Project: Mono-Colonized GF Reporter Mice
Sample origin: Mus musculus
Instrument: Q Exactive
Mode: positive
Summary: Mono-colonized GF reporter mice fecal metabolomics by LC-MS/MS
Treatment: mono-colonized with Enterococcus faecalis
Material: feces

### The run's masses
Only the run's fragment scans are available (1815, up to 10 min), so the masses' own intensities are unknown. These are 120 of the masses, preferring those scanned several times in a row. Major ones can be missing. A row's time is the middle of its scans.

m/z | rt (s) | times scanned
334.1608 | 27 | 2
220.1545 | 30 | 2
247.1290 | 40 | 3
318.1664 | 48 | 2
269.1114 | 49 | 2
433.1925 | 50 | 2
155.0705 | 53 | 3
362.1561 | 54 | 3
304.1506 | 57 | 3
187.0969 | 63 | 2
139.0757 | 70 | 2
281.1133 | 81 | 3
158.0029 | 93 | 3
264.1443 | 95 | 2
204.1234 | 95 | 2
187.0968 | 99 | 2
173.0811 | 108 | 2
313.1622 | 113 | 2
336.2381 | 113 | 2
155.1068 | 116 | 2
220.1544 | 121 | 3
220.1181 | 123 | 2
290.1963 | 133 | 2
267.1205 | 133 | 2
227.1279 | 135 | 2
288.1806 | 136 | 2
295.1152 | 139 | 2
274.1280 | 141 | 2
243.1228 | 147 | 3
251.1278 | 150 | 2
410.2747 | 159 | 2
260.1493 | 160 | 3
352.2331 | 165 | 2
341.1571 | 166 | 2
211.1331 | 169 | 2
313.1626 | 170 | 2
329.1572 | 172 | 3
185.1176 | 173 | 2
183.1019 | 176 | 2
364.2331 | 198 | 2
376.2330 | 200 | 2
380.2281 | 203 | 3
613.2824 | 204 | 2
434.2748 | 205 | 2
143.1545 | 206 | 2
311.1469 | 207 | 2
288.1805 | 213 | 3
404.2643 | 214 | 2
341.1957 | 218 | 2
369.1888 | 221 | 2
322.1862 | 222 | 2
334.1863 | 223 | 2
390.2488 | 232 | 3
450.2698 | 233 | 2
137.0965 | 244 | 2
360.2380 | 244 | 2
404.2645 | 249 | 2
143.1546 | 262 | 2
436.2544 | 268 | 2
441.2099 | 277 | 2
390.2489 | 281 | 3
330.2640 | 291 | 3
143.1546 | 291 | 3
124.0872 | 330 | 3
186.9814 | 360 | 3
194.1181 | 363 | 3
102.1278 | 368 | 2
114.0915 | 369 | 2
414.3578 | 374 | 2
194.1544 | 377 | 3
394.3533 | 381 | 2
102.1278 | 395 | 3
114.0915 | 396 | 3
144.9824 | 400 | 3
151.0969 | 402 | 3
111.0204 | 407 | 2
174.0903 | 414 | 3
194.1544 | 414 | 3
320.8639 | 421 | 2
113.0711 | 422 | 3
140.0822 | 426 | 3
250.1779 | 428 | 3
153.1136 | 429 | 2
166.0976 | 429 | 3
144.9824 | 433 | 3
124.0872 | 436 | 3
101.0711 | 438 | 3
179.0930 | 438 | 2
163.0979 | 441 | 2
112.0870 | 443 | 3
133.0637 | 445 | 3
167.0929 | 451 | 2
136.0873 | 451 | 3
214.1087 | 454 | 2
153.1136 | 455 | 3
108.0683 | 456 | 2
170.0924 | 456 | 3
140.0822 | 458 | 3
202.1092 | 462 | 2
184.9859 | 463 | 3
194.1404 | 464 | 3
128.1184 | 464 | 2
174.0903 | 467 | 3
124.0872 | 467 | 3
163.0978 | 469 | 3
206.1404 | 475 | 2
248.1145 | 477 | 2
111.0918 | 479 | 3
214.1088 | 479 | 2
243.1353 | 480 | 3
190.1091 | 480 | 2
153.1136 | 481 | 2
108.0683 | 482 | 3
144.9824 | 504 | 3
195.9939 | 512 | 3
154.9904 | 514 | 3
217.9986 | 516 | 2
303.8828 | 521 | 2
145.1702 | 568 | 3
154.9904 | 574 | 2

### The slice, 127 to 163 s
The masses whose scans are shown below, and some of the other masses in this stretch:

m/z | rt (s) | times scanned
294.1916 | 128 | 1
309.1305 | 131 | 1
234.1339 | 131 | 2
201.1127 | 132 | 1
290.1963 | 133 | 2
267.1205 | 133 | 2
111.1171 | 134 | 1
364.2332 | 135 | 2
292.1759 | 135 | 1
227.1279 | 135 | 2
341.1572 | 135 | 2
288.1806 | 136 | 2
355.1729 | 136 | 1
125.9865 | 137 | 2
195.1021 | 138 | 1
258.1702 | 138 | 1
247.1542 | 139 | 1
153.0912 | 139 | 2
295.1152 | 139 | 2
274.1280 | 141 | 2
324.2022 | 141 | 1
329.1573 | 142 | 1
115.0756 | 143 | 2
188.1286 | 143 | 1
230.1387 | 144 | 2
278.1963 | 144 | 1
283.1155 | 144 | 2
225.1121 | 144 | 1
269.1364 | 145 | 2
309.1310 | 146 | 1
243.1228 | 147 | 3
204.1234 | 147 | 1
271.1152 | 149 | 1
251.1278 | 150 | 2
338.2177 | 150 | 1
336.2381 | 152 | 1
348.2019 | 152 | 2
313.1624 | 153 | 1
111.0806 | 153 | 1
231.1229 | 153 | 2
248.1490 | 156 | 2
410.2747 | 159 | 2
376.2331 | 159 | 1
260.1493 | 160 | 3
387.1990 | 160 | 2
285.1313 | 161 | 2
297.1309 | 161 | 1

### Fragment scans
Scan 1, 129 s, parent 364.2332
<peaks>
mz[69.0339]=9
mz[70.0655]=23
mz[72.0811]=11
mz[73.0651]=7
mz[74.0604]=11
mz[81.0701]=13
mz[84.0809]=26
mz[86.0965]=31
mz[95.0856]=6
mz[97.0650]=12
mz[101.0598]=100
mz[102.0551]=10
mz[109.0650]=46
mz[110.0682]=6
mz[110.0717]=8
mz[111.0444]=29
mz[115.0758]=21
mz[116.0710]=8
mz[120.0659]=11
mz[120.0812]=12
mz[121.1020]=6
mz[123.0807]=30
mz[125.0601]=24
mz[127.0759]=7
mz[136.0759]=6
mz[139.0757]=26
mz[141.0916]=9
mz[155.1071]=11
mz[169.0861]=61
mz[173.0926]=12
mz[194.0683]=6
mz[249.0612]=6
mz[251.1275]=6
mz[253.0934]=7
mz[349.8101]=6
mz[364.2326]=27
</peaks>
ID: Composition C17H34NO7+; not identified further. This scan alone may not settle the call.
Peaks:
69.0339 = C4H5O+
73.0651 = C4H9O+
81.0701 = C6H9+
95.0856 = C7H11+
97.0650 = C6H9O+
101.0598 = C5H9O2+
109.0650 = C7H9O+
111.0444 = C6H7O2+
115.0758 = C6H11O2+
125.0601 = C7H9O2+
127.0759 = C7H11O2+
139.0757 = C8H11O2+
141.0916 = C8H13O2+
155.1071 = C9H15O2+
169.0861 = C9H13O3+
251.1275 = C14H19O4+
364.2326 = C17H34NO7+ precursor

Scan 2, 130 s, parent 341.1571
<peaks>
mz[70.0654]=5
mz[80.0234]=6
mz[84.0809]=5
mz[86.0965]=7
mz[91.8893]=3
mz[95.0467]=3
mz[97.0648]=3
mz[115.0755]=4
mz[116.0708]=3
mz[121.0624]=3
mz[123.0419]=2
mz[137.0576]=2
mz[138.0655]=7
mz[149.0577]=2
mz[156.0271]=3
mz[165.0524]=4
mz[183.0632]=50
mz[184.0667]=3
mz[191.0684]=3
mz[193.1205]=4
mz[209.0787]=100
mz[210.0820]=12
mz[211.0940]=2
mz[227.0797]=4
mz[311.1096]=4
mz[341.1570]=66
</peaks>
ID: C15H26NaO7+; most likely C15H26O7 as [M+Na]+. No structure assigned.
Peaks:
165.0524 = C7H10NaO3+
183.0632 = C7H12NaO4+
193.1205 = C10H18NaO2+
209.0787 = C9H14NaO4+
311.1096 = C13H20NaO7+ loss of C2H6
341.1570 = C15H26NaO7+ precursor

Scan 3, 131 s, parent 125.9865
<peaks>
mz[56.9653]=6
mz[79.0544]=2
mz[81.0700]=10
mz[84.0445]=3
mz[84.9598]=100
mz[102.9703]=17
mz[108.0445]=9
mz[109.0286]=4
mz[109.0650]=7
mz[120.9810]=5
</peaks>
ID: Probably not a sample metabolite as such: calcium adduct ion, CaC3H4NO2+.

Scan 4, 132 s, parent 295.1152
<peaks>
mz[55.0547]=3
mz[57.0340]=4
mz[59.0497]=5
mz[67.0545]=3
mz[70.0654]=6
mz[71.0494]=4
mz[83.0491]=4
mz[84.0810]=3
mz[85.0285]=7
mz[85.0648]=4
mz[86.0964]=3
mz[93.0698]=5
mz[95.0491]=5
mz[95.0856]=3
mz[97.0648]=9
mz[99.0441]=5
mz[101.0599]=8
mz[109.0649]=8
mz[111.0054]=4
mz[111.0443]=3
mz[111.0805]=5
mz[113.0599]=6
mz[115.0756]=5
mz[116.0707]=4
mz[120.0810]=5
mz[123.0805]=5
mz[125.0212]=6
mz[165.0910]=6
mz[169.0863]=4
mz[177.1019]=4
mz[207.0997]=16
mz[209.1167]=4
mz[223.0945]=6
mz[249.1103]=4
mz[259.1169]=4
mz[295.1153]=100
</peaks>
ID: Losses from the precursor: CH2O2 to 249.1103. By mass alone: 120.0810 C8H10N+, 116.0707 C5H10NO2+, 115.0756 C6H11O2+, 113.0599 C6H9O2+, 111.0443 C6H7O2+, 101.0599 C5H9O2+, 95.0856 C7H11+, 93.0698 C7H9+, 86.0964 C5H12N+, 85.0285 C4H5O2+, 84.0810 C5H10N+, 71.0494 C4H7O+, 70.0654 C4H8N+, 67.0545 C5H7+, 59.0497 C3H7O+, 57.0340 C3H5O+, 55.0547 C4H7+. Possible markers: 120.0810 (phenylalanine immonium), 86.0964 (leucine or isoleucine immonium), 84.0810 (lysine or pipecolate immonium). Formula: undetermined. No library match.

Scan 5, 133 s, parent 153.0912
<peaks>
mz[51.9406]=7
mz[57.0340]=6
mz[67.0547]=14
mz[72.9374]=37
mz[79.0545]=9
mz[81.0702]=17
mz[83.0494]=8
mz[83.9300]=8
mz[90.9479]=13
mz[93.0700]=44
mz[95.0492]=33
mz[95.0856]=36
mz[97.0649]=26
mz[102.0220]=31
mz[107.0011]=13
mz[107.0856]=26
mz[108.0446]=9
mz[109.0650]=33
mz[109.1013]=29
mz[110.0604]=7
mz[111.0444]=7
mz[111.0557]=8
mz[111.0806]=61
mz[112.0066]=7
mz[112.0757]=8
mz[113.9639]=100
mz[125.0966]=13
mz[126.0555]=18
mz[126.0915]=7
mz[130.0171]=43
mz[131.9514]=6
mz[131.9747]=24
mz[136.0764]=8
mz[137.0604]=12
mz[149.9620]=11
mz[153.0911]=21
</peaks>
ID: C9H13O2+; most likely C9H12O2 as [M+H]+. No structure assigned.
Peaks:
57.0340 = C3H5O+ loss of C6H8O
67.0547 = C5H7+ loss of C4H6O2
79.0545 = C6H7+ loss of C3H6O2
81.0702 = C6H9+ loss of C3H4O2
83.0494 = C5H7O+ loss of C4H6O
93.0700 = C7H9+ loss of C2H4O2
95.0492 = C6H7O+ loss of C3H6O
95.0856 = C7H11+ loss of C2H2O2
97.0649 = C6H9O+ loss of C3H4O
107.0856 = C8H11+ loss of CH2O2
109.0650 = C7H9O+ loss of C2H4O
109.1013 = C8H13+ loss of CO2
111.0444 = C6H7O2+ loss of C3H6
111.0806 = C7H11O+ loss of C2H2O
125.0966 = C8H13O+ loss of CO
137.0604 = C8H9O2+ loss of CH4
153.0911 = C9H13O2+ precursor

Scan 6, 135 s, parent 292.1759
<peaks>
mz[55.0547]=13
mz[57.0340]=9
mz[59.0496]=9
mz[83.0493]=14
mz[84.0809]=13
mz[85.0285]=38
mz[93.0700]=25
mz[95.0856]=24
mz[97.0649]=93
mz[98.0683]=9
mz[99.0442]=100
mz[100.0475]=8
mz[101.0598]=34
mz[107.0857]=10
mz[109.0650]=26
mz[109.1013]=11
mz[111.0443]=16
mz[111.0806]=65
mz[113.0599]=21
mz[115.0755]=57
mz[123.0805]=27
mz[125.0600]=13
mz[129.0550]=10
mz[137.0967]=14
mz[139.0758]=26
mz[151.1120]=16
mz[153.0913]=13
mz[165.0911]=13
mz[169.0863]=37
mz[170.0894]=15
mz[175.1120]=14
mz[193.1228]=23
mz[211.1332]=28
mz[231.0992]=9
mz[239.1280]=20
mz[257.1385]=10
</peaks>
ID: Best ion formula, uncertain: C13H26NO6+.
Peaks:
55.0547 = C4H7+
57.0340 = C3H5O+
59.0496 = C3H7O+
83.0493 = C5H7O+
85.0285 = C4H5O2+
93.0700 = C7H9+
95.0856 = C7H11+
97.0649 = C6H9O+
99.0442 = C5H7O2+
101.0598 = C5H9O2+
107.0857 = C8H11+
109.0650 = C7H9O+
109.1013 = C8H13+
111.0443 = C6H7O2+
111.0806 = C7H11O+
113.0599 = C6H9O2+
115.0755 = C6H11O2+
125.0600 = C7H9O2+
129.0550 = C6H9O3+
137.0967 = C9H13O+
139.0758 = C8H11O2+
151.1120 = C10H15O+
153.0913 = C9H13O2+
165.0911 = C10H13O2+
175.1120 = C12H15O+
193.1228 = C12H17O2+
211.1332 = C12H19O3+
239.1280 = C13H19O4+ loss of 2 H2O + NH3
257.1385 = C13H21O5+ loss of H2O + NH3

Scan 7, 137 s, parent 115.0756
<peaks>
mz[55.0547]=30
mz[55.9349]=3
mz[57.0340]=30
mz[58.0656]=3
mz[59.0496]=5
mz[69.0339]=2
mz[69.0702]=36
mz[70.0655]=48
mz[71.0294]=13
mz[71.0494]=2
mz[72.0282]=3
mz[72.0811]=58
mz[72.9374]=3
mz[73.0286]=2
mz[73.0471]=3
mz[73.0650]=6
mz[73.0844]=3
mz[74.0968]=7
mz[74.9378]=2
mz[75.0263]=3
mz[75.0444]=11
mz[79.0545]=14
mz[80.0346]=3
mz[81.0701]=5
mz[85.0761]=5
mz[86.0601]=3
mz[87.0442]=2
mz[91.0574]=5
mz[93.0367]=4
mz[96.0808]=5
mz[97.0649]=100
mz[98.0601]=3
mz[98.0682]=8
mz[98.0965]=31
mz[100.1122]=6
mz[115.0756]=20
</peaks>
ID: Losses from the precursor: H2O to 97.0649, 2 H2O to 79.0545, CH2O2 to 69.0702, C2H4O2 to 55.0547. By mass alone: 85.0761 C4H9N2+, 75.0444 C3H7O2+, 73.0650 C4H9O+, 70.0655 C4H8N+, 69.0702 C5H9+, 57.0340 C3H5O+, 55.0547 C4H7+. Possible markers: 70.0655 (proline immonium). Formula: undetermined. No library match.

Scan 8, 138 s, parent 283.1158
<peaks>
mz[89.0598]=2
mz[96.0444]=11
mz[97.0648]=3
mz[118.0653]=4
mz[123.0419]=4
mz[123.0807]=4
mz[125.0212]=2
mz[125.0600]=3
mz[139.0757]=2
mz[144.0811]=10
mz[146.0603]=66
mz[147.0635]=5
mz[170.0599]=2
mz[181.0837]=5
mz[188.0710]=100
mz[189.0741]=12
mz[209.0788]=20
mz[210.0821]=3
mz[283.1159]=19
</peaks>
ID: C12H20NaO6+; most likely C12H20O6 as [M+Na]+. No structure assigned. Some main peaks are unassigned, so the spectrum may be mixed.

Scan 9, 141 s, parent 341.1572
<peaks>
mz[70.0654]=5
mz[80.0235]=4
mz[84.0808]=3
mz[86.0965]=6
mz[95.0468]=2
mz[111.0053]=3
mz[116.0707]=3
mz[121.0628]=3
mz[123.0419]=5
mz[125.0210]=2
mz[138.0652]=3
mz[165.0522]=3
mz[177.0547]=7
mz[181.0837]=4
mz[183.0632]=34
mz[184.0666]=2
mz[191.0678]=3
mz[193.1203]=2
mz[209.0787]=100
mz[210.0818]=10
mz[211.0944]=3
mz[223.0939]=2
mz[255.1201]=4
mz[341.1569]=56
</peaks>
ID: C15H26NaO7+; most likely C15H26O7 as [M+Na]+. No structure assigned.
Peaks:
123.0419 = C5H8NaO2+
177.0547 = C10H9O3+
181.0837 = C8H14NaO3+
183.0632 = C7H12NaO4+
209.0787 = C9H14NaO4+
255.1201 = C11H20NaO5+ loss of C4H6O2
341.1569 = C15H26NaO7+ precursor

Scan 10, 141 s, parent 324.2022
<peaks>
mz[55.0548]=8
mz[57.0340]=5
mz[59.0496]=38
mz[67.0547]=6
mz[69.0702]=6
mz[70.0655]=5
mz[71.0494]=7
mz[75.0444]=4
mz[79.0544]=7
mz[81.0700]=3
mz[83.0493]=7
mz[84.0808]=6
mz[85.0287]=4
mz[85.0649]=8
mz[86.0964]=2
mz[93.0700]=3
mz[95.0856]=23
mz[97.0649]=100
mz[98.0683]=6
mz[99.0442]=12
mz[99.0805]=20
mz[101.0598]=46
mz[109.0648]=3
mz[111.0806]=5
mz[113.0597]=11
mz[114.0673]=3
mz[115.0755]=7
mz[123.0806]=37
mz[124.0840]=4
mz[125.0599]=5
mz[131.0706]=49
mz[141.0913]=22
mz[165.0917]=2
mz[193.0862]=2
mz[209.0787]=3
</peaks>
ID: C14H30NO7+; most likely C14H26O7 as [M+NH4]+. No structure assigned.
Peaks:
55.0548 = C4H7+
57.0340 = C3H5O+
59.0496 = C3H7O+
67.0547 = C5H7+
69.0702 = C5H9+
71.0494 = C4H7O+
79.0544 = C6H7+
83.0493 = C5H7O+
85.0649 = C5H9O+
95.0856 = C7H11+
97.0649 = C6H9O+
99.0442 = C5H7O2+
99.0805 = C6H11O+
101.0598 = C5H9O2+
111.0806 = C7H11O+
113.0597 = C6H9O2+
115.0755 = C6H11O2+
125.0599 = C7H9O2+
131.0706 = C6H11O3+
141.0913 = C8H13O2+

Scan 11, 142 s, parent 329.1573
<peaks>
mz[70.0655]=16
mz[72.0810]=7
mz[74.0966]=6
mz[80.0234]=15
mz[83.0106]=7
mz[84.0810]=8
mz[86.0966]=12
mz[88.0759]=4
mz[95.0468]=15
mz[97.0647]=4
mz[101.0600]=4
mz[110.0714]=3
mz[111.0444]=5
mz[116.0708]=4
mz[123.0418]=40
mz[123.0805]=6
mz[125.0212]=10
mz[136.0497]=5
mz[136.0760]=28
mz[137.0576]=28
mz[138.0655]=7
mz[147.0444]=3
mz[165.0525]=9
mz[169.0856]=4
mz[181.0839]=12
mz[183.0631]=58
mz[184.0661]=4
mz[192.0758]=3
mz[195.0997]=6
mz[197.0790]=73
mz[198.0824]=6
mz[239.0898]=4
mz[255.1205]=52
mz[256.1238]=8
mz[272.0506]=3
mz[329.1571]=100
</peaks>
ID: Elutes with scan 10, and together they fit one molecule, C14H26O7, as [M+NH4]+ there and [M+Na]+ here. Going by this scan only: By mass alone: 138.0655 C6H8N3O+, 136.0760 C8H10NO+, 116.0708 C5H10NO2+, 111.0444 C6H7O2+, 101.0600 C5H9O2+, 88.0759 C4H10NO+, 86.0966 C5H12N+, 84.0810 C5H10N+, 74.0966 C4H12N+, 72.0810 C4H10N+, 70.0655 C4H8N+. Possible markers: 136.0760 (tyrosine immonium), 86.0966 (leucine or isoleucine immonium), 70.0655 (proline immonium). Formula: undetermined. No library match.

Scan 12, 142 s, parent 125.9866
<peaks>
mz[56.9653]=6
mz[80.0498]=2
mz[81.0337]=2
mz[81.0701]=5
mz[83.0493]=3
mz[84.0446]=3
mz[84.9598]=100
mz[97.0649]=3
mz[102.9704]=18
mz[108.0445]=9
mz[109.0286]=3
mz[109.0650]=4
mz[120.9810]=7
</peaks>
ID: Probably not a sample metabolite as such: calcium adduct ion, CaC3H4NO2+.

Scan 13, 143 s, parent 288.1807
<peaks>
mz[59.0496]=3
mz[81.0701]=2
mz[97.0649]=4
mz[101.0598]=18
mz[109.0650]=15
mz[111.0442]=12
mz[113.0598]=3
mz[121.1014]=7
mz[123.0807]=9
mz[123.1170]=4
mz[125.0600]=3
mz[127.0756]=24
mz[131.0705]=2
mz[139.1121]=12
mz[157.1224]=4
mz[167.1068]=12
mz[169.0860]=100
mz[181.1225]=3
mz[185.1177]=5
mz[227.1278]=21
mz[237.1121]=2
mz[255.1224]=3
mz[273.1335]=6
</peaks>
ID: C14H26NO5+; most likely C14H22O5 as [M+NH4]+. No structure assigned.
Peaks:
101.0598 = C5H9O2+
109.0650 = C7H9O+
111.0442 = C6H7O2+
127.0756 = C7H11O2+
139.1121 = C9H15O+
167.1068 = C10H15O2+
169.0860 = C9H13O3+
185.1177 = C10H17O3+
227.1278 = C12H19O4+ loss of C2H7NO

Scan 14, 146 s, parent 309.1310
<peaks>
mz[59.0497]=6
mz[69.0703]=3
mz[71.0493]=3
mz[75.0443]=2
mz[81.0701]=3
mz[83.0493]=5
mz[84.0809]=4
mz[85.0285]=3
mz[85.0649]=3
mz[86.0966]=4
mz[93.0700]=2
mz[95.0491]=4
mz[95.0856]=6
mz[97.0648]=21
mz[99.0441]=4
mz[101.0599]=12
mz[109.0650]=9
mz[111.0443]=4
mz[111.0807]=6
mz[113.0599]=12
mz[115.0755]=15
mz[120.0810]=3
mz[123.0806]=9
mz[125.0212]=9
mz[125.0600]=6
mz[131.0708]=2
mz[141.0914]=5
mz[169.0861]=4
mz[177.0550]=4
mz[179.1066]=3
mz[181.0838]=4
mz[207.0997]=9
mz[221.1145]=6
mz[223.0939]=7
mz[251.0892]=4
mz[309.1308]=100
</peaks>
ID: By mass alone: 141.0914 C8H13O2+, 131.0708 C6H11O3+, 125.0600 C7H9O2+, 120.0810 C8H10N+, 111.0807 C7H11O+, 111.0443 C6H7O2+, 101.0599 C5H9O2+, 95.0856 C7H11+, 93.0700 C7H9+, 86.0966 C5H12N+, 85.0285 C4H5O2+, 84.0809 C5H10N+, 83.0493 C5H7O+, 81.0701 C6H9+, 75.0443 C3H7O2+, 71.0493 C4H7O+, 69.0703 C5H9+, 59.0497 C3H7O+. Possible markers: 86.0966 (leucine or isoleucine immonium), 84.0809 (lysine or pipecolate immonium). Formula: undetermined. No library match.

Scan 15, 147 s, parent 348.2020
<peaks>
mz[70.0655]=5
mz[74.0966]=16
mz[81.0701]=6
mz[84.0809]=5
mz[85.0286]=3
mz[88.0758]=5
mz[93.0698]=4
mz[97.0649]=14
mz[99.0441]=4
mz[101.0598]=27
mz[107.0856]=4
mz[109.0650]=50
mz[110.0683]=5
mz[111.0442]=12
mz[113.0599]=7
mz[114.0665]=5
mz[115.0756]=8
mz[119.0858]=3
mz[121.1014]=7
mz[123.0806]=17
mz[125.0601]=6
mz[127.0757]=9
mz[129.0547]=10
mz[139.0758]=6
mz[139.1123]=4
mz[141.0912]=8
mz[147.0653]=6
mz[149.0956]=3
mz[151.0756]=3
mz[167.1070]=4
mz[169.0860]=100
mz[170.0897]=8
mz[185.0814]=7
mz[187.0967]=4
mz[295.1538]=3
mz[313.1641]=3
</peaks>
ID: C16H30NO7+; most likely C16H26O7 as [M+NH4]+. No structure assigned.
Peaks:
81.0701 = C6H9+
97.0649 = C6H9O+
101.0598 = C5H9O2+
109.0650 = C7H9O+
111.0442 = C6H7O2+
113.0599 = C6H9O2+
115.0756 = C6H11O2+
125.0601 = C7H9O2+
127.0757 = C7H11O2+
129.0547 = C6H9O3+
139.0758 = C8H11O2+
141.0912 = C8H13O2+
147.0653 = C6H11O4+
169.0860 = C9H13O3+
185.0814 = C9H13O4+

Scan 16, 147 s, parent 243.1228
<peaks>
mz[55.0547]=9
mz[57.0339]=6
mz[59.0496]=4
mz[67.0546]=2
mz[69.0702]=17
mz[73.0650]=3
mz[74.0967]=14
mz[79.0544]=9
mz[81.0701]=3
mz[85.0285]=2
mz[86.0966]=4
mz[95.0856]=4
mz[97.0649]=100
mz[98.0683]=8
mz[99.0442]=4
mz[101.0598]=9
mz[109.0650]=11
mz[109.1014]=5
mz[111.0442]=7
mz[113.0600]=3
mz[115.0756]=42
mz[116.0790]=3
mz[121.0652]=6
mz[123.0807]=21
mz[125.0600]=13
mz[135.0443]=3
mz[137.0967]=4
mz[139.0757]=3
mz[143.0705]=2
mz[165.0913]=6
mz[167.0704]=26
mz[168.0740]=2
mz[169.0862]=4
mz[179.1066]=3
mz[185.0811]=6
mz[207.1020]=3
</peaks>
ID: C12H19O5+; most likely C12H18O5 as [M+H]+. No structure assigned.
Peaks:
55.0547 = C4H7+
57.0339 = C3H5O+
59.0496 = C3H7O+
69.0702 = C5H9+
79.0544 = C6H7+
97.0649 = C6H9O+
99.0442 = C5H7O2+
101.0598 = C5H9O2+
109.0650 = C7H9O+
109.1014 = C8H13+
111.0442 = C6H7O2+
115.0756 = C6H11O2+
121.0652 = C8H9O+
125.0600 = C7H9O2+
165.0913 = C10H13O2+ loss of C2H6O3
167.0704 = C9H11O3+ loss of C3H8O2
185.0811 = C9H13O4+ loss of C3H6O

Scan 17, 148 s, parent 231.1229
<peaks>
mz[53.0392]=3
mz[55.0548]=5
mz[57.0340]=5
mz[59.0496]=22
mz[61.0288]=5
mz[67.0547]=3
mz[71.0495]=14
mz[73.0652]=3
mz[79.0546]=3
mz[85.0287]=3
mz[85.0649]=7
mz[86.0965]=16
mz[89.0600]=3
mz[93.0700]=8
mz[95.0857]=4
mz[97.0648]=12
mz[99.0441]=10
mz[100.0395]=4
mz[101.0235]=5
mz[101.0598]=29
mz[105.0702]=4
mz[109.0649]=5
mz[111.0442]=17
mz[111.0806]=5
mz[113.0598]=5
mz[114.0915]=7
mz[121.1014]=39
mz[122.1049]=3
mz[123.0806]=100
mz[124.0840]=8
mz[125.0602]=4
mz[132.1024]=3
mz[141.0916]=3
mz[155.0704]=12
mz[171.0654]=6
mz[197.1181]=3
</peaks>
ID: By mass alone: 114.0915 C6H12NO+, 93.0700 C7H9+, 86.0965 C5H12N+, 71.0495 C4H7O+, 61.0288 C2H5O2+, 59.0496 C3H7O+. Possible markers: 86.0965 (leucine or isoleucine immonium). Formula: undetermined. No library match.

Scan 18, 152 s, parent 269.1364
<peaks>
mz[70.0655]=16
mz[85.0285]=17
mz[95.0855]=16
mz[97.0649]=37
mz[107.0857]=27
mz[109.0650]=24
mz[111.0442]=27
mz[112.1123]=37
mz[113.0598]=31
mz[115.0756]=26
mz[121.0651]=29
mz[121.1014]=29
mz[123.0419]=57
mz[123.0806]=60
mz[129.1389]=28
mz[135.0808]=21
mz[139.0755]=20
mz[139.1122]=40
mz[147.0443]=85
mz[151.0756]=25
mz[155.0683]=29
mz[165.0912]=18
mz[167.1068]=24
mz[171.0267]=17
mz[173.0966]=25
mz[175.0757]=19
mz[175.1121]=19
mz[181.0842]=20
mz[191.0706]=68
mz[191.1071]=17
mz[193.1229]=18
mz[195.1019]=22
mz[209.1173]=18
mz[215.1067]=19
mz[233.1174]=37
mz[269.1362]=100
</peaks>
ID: By mass alone: 139.1122 C9H15O+, 129.1389 C7H17N2+, 115.0756 C6H11O2+, 112.1123 C7H14N+, 107.0857 C8H11+, 95.0855 C7H11+, 85.0285 C4H5O2+, 70.0655 C4H8N+. Possible markers: 70.0655 (proline immonium). Formula: undetermined. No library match.

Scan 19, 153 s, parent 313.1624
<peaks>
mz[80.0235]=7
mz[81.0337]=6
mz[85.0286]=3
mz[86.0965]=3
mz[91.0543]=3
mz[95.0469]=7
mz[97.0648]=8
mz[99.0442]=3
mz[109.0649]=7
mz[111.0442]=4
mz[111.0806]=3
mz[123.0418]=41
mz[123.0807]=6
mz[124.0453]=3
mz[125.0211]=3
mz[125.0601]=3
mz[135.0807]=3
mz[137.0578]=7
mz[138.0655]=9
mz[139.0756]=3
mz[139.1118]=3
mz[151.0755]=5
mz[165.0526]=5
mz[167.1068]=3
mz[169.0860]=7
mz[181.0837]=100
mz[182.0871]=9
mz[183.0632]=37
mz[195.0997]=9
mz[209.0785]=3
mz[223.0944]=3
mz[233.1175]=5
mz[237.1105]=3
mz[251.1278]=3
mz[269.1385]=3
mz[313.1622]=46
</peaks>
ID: C14H26NaO6+; most likely C14H26O6 as [M+Na]+. No structure assigned.
Peaks:
81.0337 = C5H5O+
95.0469 = C4H8NaO+
97.0648 = C6H9O+
109.0649 = C7H9O+
111.0442 = C6H7O2+
123.0418 = C5H8NaO2+
137.0578 = C6H10NaO2+
151.0755 = C9H11O2+
165.0526 = C7H10NaO3+
169.0860 = C9H13O3+
181.0837 = C8H14NaO3+
183.0632 = C7H12NaO4+
195.0997 = C9H16NaO3+
313.1622 = C14H26NaO6+ precursor

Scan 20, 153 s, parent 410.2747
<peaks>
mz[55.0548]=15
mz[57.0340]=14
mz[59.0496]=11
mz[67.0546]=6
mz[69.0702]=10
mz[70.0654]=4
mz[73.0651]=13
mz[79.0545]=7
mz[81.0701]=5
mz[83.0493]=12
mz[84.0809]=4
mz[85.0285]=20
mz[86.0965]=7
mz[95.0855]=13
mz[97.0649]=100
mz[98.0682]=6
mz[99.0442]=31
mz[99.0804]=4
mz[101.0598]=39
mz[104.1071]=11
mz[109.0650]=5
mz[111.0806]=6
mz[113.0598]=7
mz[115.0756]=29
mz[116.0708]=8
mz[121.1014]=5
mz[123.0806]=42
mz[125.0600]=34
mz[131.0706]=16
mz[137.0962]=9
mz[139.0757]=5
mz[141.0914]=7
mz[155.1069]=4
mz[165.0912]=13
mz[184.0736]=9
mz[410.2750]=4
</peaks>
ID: C19H40NO8+; most likely C19H36O8 as [M+NH4]+. No structure assigned.
Peaks:
55.0548 = C4H7+
57.0340 = C3H5O+
59.0496 = C3H7O+
67.0546 = C5H7+
69.0702 = C5H9+
73.0651 = C4H9O+
79.0545 = C6H7+
81.0701 = C6H9+
83.0493 = C5H7O+
85.0285 = C4H5O2+
95.0855 = C7H11+
97.0649 = C6H9O+
99.0442 = C5H7O2+
101.0598 = C5H9O2+
109.0650 = C7H9O+
111.0806 = C7H11O+
113.0598 = C6H9O2+
115.0756 = C6H11O2+
125.0600 = C7H9O2+
131.0706 = C6H11O3+
137.0962 = C9H13O+
139.0757 = C8H11O2+
141.0914 = C8H13O2+
155.1069 = C9H15O2+
165.0912 = C10H13O2+
410.2750 = C19H40NO8+ precursor

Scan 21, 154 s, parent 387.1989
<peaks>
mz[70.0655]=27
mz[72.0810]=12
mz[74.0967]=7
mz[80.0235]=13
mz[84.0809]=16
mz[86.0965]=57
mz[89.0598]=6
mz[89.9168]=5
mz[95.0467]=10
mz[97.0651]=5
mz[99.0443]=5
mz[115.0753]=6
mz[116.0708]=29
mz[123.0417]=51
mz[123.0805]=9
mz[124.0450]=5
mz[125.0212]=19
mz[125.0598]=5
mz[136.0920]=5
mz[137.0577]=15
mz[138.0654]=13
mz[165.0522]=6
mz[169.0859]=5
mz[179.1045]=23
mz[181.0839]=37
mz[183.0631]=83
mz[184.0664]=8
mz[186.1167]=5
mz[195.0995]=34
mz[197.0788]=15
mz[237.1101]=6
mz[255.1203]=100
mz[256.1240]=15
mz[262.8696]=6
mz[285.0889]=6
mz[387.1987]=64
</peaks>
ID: By mass alone: 116.0708 C5H10NO2+, 99.0443 C5H7O2+, 97.0651 C6H9O+, 89.0598 C4H9O2+, 86.0965 C5H12N+, 84.0809 C5H10N+, 74.0967 C4H12N+, 72.0810 C4H10N+, 70.0655 C4H8N+. Possible markers: 86.0965 (leucine or isoleucine immonium), 84.0809 (lysine or pipecolate immonium), 70.0655 (proline immonium). Formula: undetermined. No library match.

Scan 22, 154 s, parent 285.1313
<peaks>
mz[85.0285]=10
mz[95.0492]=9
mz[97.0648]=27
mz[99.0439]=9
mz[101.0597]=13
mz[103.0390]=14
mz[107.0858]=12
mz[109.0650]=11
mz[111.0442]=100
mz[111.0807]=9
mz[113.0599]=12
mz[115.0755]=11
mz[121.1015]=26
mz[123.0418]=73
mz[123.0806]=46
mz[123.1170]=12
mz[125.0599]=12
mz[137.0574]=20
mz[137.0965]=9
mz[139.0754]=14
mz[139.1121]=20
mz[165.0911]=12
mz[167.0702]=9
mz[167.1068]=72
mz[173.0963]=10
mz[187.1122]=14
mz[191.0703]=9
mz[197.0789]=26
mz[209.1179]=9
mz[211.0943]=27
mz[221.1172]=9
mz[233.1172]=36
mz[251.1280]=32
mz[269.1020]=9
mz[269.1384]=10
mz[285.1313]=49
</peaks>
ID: Best ion formula, uncertain: C12H22NaO6+. Another ion of the same compound would help confirm this.
Peaks:
85.0285 = C4H5O2+
95.0492 = C6H7O+
97.0648 = C6H9O+
99.0439 = C5H7O2+
101.0597 = C5H9O2+
103.0390 = C4H7O3+
107.0858 = C8H11+
109.0650 = C7H9O+
111.0442 = C6H7O2+
111.0807 = C7H11O+
113.0599 = C6H9O2+
115.0755 = C6H11O2+
123.0418 = C5H8NaO2+
123.1170 = C9H15+
125.0599 = C7H9O2+
137.0574 = C6H10NaO2+
137.0965 = C9H13O+
139.0754 = C8H11O2+
139.1121 = C9H15O+
165.0911 = C10H13O2+
167.0702 = C9H11O3+
167.1068 = C10H15O2+
197.0789 = C8H14NaO4+ loss of C4H8O2
209.1179 = C12H17O3+
211.0943 = C9H16NaO4+ loss of C3H6O2
285.1313 = C12H22NaO6+ precursor

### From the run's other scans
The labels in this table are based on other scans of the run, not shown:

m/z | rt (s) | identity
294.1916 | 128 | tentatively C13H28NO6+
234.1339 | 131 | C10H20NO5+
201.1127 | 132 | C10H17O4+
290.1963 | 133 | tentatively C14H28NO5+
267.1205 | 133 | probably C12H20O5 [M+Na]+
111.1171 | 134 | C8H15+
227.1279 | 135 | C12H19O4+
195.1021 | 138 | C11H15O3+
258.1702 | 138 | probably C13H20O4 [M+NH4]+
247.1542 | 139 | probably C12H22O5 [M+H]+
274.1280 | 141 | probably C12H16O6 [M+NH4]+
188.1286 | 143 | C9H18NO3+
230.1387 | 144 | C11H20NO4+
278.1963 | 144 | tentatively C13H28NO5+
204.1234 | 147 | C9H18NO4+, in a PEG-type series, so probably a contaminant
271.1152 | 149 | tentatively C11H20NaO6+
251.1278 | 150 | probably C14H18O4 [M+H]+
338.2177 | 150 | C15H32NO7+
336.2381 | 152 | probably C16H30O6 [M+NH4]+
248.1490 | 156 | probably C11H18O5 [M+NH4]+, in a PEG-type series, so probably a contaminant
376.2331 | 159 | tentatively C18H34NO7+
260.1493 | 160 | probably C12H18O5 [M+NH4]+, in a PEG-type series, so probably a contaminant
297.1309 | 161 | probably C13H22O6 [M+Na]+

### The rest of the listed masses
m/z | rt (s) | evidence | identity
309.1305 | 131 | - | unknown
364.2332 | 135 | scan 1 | probably C17H34NO7+, in a PEG-type series, so probably a contaminant
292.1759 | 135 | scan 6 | tentatively C13H26NO6+, in a PEG-type series, so probably a contaminant
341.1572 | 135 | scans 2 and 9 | probably C15H26O7 [M+Na]+
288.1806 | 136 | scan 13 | probably C14H22O5 [M+NH4]+
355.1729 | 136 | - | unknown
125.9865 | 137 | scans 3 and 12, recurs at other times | probably a calcium adduct ion (perhaps background, or a peak's tail)
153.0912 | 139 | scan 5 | probably C9H12O2 [M+H]+
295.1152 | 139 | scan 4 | unknown
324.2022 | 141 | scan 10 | probably C14H26O7 [M+NH4]+
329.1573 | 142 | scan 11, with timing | probably [M+Na]+ of the molecule that gives 324.2022 (C14H26O7)
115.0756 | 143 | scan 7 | unknown
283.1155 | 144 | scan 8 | probably C12H20O6 [M+Na]+ (the spectrum may be mixed)
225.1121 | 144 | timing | probably [M+H-H2O]+ of the molecule that gives 243.1228 (C12H18O5)
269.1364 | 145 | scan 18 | unknown
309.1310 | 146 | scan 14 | unknown
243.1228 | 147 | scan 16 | probably C12H18O5 [M+H]+
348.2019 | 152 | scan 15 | probably C16H26O7 [M+NH4]+, in a PEG-type series, so probably a contaminant
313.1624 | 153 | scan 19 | probably C14H26O6 [M+Na]+
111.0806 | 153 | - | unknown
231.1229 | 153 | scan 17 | unknown
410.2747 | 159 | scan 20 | probably C19H36O8 [M+NH4]+
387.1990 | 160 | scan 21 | unknown
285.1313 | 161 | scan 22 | tentatively C12H22NaO6+

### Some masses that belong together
- At 141 s, 2 masses probably come from one molecule, C14H26O7: 324.2022 [M+NH4]+ and 329.1573 [M+Na]+.
- At 147 s, 2 masses probably come from one molecule, C12H18O5: 243.1228 [M+H]+ and 225.1121 [M+H-H2O]+.